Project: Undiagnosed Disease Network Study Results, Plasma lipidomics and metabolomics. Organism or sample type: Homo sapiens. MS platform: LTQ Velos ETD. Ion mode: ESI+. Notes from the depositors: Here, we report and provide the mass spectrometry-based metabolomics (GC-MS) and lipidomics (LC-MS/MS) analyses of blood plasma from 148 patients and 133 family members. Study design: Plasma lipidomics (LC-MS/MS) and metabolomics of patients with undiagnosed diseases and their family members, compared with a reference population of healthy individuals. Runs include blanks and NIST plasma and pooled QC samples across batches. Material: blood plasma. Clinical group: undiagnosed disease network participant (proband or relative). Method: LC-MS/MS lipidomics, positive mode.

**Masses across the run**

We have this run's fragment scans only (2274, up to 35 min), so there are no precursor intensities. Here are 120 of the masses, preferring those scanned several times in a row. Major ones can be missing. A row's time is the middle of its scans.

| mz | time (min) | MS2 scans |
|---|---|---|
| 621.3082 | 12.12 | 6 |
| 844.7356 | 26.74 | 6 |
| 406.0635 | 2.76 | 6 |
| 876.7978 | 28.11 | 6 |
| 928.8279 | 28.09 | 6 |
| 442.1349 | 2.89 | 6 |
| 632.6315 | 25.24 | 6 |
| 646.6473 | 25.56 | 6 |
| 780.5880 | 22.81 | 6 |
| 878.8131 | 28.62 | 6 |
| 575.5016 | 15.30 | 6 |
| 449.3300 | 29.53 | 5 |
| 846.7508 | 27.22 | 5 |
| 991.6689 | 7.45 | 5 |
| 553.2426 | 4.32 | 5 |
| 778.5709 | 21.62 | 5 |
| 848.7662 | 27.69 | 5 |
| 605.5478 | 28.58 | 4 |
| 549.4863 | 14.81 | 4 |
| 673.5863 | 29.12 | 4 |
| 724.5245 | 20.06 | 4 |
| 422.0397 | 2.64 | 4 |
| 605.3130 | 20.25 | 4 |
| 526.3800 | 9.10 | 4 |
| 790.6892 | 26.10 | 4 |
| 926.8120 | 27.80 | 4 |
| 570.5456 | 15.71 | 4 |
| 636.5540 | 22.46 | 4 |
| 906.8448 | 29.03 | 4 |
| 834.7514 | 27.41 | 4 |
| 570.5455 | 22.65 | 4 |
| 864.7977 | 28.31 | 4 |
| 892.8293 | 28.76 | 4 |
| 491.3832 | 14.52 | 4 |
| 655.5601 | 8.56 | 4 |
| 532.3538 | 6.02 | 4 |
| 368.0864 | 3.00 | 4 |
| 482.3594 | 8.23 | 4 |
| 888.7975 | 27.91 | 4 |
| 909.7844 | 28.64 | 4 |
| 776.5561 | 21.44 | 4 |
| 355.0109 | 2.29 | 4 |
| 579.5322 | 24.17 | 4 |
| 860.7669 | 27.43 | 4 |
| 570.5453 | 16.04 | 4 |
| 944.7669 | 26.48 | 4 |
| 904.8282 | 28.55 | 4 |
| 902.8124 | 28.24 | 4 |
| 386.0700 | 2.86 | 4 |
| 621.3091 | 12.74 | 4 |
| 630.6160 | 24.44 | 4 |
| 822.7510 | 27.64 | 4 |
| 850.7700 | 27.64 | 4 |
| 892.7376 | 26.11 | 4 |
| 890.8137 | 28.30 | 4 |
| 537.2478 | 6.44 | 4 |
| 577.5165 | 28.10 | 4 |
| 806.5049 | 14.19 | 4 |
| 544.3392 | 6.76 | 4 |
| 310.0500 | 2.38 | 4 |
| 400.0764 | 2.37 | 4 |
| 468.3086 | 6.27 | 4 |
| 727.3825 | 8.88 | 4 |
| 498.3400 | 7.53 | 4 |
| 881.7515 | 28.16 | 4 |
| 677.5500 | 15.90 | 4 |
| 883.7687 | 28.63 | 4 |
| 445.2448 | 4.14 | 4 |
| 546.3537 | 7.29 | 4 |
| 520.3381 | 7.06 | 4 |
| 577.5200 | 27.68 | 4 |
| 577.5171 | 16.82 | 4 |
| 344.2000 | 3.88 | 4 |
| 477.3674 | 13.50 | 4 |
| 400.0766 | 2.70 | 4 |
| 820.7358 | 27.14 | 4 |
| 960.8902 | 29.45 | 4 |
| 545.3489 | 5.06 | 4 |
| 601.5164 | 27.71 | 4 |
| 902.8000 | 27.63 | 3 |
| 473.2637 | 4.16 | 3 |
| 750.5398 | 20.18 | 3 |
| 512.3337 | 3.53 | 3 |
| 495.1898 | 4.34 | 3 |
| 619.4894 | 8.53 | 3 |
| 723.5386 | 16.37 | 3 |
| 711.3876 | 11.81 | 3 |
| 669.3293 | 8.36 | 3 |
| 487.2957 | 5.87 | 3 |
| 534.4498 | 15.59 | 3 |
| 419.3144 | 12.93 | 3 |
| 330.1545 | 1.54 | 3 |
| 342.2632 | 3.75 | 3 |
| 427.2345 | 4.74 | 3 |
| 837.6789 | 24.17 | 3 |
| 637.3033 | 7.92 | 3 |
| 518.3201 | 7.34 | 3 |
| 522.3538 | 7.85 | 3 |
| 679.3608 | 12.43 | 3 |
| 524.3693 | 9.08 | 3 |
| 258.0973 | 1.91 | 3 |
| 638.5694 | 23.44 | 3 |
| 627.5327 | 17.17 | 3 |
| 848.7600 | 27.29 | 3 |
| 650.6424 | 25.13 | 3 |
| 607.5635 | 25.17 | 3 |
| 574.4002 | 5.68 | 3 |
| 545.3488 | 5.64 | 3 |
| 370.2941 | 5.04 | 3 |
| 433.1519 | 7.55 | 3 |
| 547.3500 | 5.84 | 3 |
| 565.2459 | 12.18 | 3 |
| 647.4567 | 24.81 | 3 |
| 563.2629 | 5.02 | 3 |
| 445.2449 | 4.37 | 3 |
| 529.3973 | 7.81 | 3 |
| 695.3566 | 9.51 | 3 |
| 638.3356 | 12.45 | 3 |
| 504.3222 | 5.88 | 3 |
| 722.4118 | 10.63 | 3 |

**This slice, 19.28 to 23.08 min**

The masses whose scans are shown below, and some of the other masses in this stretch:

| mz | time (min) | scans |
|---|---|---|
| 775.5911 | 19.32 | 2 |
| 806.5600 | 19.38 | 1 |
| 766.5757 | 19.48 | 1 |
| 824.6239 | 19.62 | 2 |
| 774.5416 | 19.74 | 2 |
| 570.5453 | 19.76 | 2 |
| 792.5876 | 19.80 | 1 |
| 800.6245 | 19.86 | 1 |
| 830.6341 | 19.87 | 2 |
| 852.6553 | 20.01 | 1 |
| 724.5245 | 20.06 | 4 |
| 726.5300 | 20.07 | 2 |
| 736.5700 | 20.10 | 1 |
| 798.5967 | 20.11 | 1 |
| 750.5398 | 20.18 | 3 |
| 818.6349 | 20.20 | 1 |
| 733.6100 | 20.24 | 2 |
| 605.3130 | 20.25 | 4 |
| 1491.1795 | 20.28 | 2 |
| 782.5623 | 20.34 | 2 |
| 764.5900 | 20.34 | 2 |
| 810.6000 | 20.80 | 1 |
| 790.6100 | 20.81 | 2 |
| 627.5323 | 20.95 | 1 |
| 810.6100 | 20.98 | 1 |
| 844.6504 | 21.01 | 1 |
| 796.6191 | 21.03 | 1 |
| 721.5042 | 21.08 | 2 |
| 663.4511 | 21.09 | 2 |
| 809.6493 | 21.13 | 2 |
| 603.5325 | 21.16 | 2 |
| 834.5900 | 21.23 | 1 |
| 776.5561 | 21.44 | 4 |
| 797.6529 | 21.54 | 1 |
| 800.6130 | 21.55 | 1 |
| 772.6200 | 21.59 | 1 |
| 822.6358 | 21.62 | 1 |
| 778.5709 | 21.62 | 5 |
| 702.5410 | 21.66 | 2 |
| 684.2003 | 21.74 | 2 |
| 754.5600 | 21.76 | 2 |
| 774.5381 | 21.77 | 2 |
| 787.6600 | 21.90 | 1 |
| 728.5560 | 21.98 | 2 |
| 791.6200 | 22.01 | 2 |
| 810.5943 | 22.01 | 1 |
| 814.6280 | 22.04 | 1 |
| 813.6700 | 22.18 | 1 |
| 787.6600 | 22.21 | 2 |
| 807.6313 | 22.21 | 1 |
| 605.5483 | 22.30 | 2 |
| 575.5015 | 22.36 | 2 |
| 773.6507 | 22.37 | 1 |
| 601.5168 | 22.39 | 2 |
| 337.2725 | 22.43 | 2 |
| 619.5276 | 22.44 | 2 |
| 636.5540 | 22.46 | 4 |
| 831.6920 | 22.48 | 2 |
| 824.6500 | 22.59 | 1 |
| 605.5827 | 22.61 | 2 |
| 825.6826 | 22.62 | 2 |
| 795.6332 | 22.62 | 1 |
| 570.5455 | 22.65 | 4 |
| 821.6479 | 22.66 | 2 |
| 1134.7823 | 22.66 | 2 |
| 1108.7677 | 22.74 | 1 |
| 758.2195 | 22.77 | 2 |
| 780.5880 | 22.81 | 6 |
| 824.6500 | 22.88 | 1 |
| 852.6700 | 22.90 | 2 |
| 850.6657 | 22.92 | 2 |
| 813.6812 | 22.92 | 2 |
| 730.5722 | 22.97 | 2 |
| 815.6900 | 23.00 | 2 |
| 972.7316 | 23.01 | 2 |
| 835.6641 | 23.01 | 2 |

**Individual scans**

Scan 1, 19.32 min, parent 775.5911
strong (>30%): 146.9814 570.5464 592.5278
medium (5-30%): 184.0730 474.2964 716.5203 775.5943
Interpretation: Tentative composition C42H84N2O8P+. A better scan would help confirm this.
Assigned peaks:
775.5943: C42H84N2O8P+ (precursor)
716.5203: C39H75NO8P+
592.5278: C37H70NO4+
474.2964: C24H45NO6P+
184.0730: C5H15NO4P+

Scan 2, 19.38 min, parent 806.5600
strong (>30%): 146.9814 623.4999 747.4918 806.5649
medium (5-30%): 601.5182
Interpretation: Probably PC 36:3, C44H82NO8P, as [M+Na]+.
Assigned peaks:
806.5649: C44H82NNaO8P+ (precursor)
747.4918: C41H73NaO8P+
601.5182: C39H69O4+
146.9814: C2H5NaO4P+

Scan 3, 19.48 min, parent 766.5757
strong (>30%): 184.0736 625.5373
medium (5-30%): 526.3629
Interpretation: ether phosphatidylcholine; PC O-36:5; C44H80NO7P; [M+H]+.
Assigned peaks:
526.3629: C29H53NO5P+
184.0736: C5H15NO4P+

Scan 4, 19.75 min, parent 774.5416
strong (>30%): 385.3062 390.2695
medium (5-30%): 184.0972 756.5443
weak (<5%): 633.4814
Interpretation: Tentative composition C45H77NO7P+. A better scan would help confirm this.

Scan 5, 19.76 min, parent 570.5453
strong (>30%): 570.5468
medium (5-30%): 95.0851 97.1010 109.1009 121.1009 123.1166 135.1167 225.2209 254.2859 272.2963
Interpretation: Tentative composition C35H72NO4+. A better scan would help confirm this.
Assigned peaks:
570.5468: C35H72NO4+ (precursor)
225.2209: C15H29O+
135.1167: C10H15+
123.1166: C9H15+
121.1009: C9H13+
109.1009: C8H13+
97.1010: C7H13+
95.0851: C7H11+

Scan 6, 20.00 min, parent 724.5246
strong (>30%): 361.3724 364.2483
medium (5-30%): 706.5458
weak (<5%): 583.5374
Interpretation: Ion formula C41H75NO7P+; adduct and structure open. Class: Glycerophospholipids. A better scan would help confirm this.
Assigned peaks:
364.2483: C21H34NO4+

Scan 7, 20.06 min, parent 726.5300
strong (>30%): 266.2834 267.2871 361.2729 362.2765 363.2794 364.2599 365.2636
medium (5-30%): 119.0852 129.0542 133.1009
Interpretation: Fragments with one fitting formula: 133.1009 C10H13+, 129.0542 C6H9O3+, 119.0852 C9H11+. No confident formula. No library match.

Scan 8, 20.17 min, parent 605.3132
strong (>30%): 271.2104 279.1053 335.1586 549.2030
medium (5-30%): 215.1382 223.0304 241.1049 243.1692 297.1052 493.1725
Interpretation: Ion formula C33H51O6P2+; adduct and structure open. A better scan would help confirm this.

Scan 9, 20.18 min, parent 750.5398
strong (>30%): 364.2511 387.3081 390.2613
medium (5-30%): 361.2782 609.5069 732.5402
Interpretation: Tentative composition C43H77NO7P+.
Assigned peaks:
390.2613: C23H36NO4+

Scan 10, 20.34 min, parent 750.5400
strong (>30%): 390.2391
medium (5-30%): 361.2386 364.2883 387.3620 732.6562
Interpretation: Tentative composition C43H77NO7P+. Class: Glycerophospholipids.
Assigned peaks:
390.2391: C19H37NO5P+
387.3620: C27H47O+
361.2386: C25H31NO+•

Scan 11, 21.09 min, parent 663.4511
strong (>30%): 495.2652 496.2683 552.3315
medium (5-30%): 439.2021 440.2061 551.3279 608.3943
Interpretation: Likely Tris(2,4-di-tert-butylphenyl)phosphate, CC(C)(C)c1ccc(OP(=O)(Oc2ccc(C(C)(C)C)cc2C(C)(C)C)Oc2ccc(C(C)(C)C)cc2C(C)(C)C)c(C(C)(C)C)c1 (C42H63O4P, [M+H]+).

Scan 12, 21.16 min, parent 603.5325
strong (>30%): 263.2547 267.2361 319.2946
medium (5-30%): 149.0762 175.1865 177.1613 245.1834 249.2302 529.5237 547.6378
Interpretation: Tentative composition C39H71O4+.

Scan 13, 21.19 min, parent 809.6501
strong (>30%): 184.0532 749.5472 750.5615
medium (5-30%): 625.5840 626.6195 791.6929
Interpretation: Tentative composition C47H90N2O6P+. A better scan would help confirm this.

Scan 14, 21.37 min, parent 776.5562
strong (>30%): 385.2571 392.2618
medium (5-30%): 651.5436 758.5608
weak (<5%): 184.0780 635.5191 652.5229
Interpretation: Tentative composition C45H79NO7P+. Class: Glycerophospholipids. A better scan would help confirm this.
Assigned peaks:
651.5436: C40H76O4P+

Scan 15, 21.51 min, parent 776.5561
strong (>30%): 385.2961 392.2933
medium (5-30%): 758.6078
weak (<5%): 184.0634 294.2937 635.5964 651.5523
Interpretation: Tentative composition C45H79NO7P+. Class: Glycerophospholipids.
Assigned peaks:
392.2933: C27H38NO+
385.2961: C25H39NO2+•

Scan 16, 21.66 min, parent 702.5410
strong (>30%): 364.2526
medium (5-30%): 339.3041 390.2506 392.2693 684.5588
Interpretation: Tentative composition C39H77NO7P+. Class: Glycerophospholipids.
Assigned peaks:
339.3041: C25H39+

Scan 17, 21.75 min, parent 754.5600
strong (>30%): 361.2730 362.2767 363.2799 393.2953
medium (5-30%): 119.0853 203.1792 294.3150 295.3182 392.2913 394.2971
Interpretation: Fragments with one fitting formula: 119.0853 C9H11+. No confident formula. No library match.

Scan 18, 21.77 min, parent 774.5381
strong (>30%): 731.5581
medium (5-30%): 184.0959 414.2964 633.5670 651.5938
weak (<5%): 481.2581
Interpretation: Tentative composition C43H78NNaO7P+. A better scan would help confirm this. Much of the strong signal is not assigned to this ion.

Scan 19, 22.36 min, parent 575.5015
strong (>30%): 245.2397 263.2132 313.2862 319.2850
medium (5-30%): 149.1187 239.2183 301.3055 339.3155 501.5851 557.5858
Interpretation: Ion formula C37H67O4+; adduct and structure open. A better scan would help confirm this.

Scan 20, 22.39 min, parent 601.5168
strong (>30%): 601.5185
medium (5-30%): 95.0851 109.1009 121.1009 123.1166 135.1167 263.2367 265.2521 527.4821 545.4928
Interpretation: Tentative composition C39H69O4+.
Assigned peaks:
601.5185: C39H69O4+ (precursor)
545.4928: C36H65O3+
527.4821: C36H63O2+
265.2521: C18H33O+
263.2367: C18H31O+
135.1167: C10H15+
123.1166: C9H15+
121.1009: C9H13+
109.1009: C8H13+
95.0851: C7H11+

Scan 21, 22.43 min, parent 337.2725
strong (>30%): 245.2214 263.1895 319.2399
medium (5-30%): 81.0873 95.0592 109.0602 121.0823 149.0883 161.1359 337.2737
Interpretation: Tentative composition C21H37O3+. Much of the strong signal is not assigned to this ion.

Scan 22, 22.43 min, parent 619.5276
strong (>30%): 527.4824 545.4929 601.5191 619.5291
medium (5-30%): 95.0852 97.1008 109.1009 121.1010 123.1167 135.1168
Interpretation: Ion C39H71O5+, likely [M+H]+ of C39H70O5; structure open.
Assigned peaks:
619.5291: C39H71O5+ (precursor)
601.5191: C39H69O4+
545.4929: C36H65O3+
527.4824: C36H63O2+
135.1168: C10H15+
123.1167: C9H15+
121.1010: C9H13+
109.1009: C8H13+
97.1008: C7H13+
95.0852: C7H11+

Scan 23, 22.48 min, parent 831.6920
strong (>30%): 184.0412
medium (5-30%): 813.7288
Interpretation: Tentative composition C47H96N2O7P+. A better scan would help confirm this.

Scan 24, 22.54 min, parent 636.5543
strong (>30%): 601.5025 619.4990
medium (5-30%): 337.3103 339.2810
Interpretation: Comes out with scan 22, and the two masses fit one molecule, C39H70O5, as [M+H]+ there and [M+NH4]+ here. So this ion is probably C39H74NO5+.

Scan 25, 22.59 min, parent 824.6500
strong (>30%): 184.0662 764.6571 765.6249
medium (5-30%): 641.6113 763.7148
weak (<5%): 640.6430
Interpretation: Tentative composition C48H91NO7P+. A better scan would help confirm this.

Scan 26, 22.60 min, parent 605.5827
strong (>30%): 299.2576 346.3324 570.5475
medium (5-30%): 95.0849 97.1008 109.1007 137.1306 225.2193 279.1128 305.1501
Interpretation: Precursor loses H2O + NH3 to 570.5475. Fragments with one fitting formula: 109.1007 C8H13+, 97.1008 C7H13+, 95.0849 C7H11+. No confident formula. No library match.

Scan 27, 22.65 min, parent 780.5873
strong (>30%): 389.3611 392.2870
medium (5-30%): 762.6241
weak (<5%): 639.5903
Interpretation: Tentative composition C45H83NO7P+.

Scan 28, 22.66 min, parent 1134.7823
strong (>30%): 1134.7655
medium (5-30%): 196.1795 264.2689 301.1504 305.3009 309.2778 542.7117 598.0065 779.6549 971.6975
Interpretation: Ion formula C60H112NO18+; adduct and structure open. A better scan would help confirm this.

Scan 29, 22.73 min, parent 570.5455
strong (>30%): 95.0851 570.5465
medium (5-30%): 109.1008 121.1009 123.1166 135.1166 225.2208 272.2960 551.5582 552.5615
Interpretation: Fragments with one fitting formula: 135.1166 C10H15+, 123.1166 C9H15+, 121.1009 C9H13+, 109.1008 C8H13+, 95.0851 C7H11+. No confident formula. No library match.

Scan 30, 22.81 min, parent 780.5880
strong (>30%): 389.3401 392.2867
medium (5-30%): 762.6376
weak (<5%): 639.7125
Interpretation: Tentative composition C45H83NO7P+.

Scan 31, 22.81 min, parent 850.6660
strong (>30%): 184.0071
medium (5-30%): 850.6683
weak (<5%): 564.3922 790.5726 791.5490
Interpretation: Ion formula C50H93NO7P+; adduct and structure open. Class: Glycerophospholipids. A better scan would help confirm this.

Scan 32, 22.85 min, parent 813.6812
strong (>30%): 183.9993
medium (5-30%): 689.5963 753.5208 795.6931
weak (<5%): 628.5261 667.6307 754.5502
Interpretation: Tentative composition C47H94N2O6P+. A better scan would help confirm this.
Assigned peaks:
183.9993: C3H7NO6P+

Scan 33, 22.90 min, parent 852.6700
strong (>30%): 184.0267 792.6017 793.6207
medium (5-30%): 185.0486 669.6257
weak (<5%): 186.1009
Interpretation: Tentative composition C50H93NO7P+. The selected precursor is its M+2 isotope peak.

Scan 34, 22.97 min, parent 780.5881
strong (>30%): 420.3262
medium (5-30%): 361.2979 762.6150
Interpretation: Tentative composition C45H83NO7P+.
Assigned peaks:
420.3262: C29H42NO+
361.2979: C23H39NO2+•

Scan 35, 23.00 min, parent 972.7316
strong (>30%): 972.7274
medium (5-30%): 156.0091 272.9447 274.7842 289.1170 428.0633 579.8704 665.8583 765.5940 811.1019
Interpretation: Tentative composition C54H102NO13+. A better scan would help confirm this.

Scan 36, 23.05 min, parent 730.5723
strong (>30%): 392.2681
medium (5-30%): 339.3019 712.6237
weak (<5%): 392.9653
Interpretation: Tentative composition C41H81NO7P+. Class: Glycerophospholipids.

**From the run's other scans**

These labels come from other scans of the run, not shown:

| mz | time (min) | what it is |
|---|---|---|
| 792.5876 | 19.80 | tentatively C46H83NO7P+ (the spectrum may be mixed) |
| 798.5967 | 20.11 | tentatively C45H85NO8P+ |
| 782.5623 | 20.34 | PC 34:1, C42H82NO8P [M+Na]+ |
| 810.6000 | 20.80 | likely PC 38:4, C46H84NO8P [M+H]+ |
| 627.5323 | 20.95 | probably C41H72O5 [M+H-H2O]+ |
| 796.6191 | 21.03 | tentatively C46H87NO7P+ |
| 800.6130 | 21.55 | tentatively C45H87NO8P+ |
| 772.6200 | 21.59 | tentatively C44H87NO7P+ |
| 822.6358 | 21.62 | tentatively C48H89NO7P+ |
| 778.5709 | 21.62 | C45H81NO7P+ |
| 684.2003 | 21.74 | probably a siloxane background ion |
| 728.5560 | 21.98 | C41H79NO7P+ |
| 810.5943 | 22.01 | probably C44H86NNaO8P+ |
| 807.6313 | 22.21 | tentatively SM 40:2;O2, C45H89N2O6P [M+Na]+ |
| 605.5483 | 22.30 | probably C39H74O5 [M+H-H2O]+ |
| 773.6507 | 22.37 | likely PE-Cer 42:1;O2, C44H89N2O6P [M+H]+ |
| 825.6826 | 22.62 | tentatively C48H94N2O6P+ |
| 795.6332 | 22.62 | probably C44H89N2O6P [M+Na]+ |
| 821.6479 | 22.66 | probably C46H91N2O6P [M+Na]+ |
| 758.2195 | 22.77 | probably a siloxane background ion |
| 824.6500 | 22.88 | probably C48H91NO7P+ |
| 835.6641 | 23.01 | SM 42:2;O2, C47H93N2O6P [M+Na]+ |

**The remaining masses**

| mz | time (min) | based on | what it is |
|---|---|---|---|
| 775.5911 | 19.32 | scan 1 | tentatively C42H84N2O8P+ |
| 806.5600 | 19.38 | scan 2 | likely PC 36:3, C44H82NO8P [M+Na]+ |
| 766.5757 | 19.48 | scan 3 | PC O-36:5, C44H80NO7P [M+H]+ |
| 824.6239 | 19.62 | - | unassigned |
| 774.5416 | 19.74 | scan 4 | tentatively C45H77NO7P+ |
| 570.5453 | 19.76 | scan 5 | tentatively C35H72NO4+ |
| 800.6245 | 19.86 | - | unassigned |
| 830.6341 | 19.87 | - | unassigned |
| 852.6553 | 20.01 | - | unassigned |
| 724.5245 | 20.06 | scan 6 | probably C41H75NO7P+ |
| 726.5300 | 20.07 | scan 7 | unassigned |
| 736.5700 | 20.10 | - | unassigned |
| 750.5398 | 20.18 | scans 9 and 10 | tentatively C43H77NO7P+ |
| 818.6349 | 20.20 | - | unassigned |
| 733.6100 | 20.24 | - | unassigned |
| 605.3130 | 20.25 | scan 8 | probably C33H51O6P2+ |
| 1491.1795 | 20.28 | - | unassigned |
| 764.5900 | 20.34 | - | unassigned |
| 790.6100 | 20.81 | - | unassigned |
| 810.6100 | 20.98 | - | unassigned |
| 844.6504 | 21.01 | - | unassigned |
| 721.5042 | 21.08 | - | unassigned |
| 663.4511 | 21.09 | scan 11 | likely Tris(2,4-di-tert-butylphenyl)phosphate, C42H63O4P [M+H]+, usually a lab contaminant |
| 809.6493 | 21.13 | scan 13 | tentatively C47H90N2O6P+ |
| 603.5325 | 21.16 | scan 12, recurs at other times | tentatively C39H71O4+ (perhaps background, or a peak's tail) |
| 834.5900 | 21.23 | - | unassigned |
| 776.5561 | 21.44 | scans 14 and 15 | tentatively C45H79NO7P+ |
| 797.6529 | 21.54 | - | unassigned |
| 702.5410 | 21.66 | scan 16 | tentatively C39H77NO7P+ |
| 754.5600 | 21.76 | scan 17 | unassigned |
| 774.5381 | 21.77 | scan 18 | tentatively C43H78NNaO7P+ (the spectrum may be mixed) |
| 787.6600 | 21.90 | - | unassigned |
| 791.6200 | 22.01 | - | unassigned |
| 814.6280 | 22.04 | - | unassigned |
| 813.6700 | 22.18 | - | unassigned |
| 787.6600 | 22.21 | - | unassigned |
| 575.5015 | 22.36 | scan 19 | probably C37H67O4+ |
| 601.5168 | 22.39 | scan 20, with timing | probably [M+H-H2O]+ of the molecule that gives 619.5276 (C39H70O5) |
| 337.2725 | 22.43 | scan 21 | tentatively C21H37O3+ (the spectrum may be mixed) |
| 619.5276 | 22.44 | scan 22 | probably C39H70O5 [M+H]+ |
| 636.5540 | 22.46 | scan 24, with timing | probably [M+NH4]+ of the molecule that gives 619.5276 (C39H70O5) |
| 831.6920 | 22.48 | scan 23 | tentatively C47H96N2O7P+ |
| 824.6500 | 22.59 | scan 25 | tentatively C48H91NO7P+ |
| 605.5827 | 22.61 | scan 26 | unassigned |
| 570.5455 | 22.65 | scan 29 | unassigned |
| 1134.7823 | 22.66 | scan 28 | probably C60H112NO18+ |
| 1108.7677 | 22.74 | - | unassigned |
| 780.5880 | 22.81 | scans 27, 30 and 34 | tentatively C45H83NO7P+ |
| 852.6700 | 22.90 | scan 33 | perhaps an isotope peak of C50H93NO7P+ |
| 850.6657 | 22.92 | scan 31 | probably C50H93NO7P+ |
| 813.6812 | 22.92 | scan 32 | tentatively C47H94N2O6P+ |
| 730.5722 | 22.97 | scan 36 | tentatively C41H81NO7P+ |
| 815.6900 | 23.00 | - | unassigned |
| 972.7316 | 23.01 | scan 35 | tentatively C54H102NO13+ |

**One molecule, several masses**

- At 22.44 min, 3 masses probably come from one molecule, C39H70O5: 619.5276 [M+H]+, 636.5540 [M+NH4]+ and 601.5168 [M+H-H2O]+.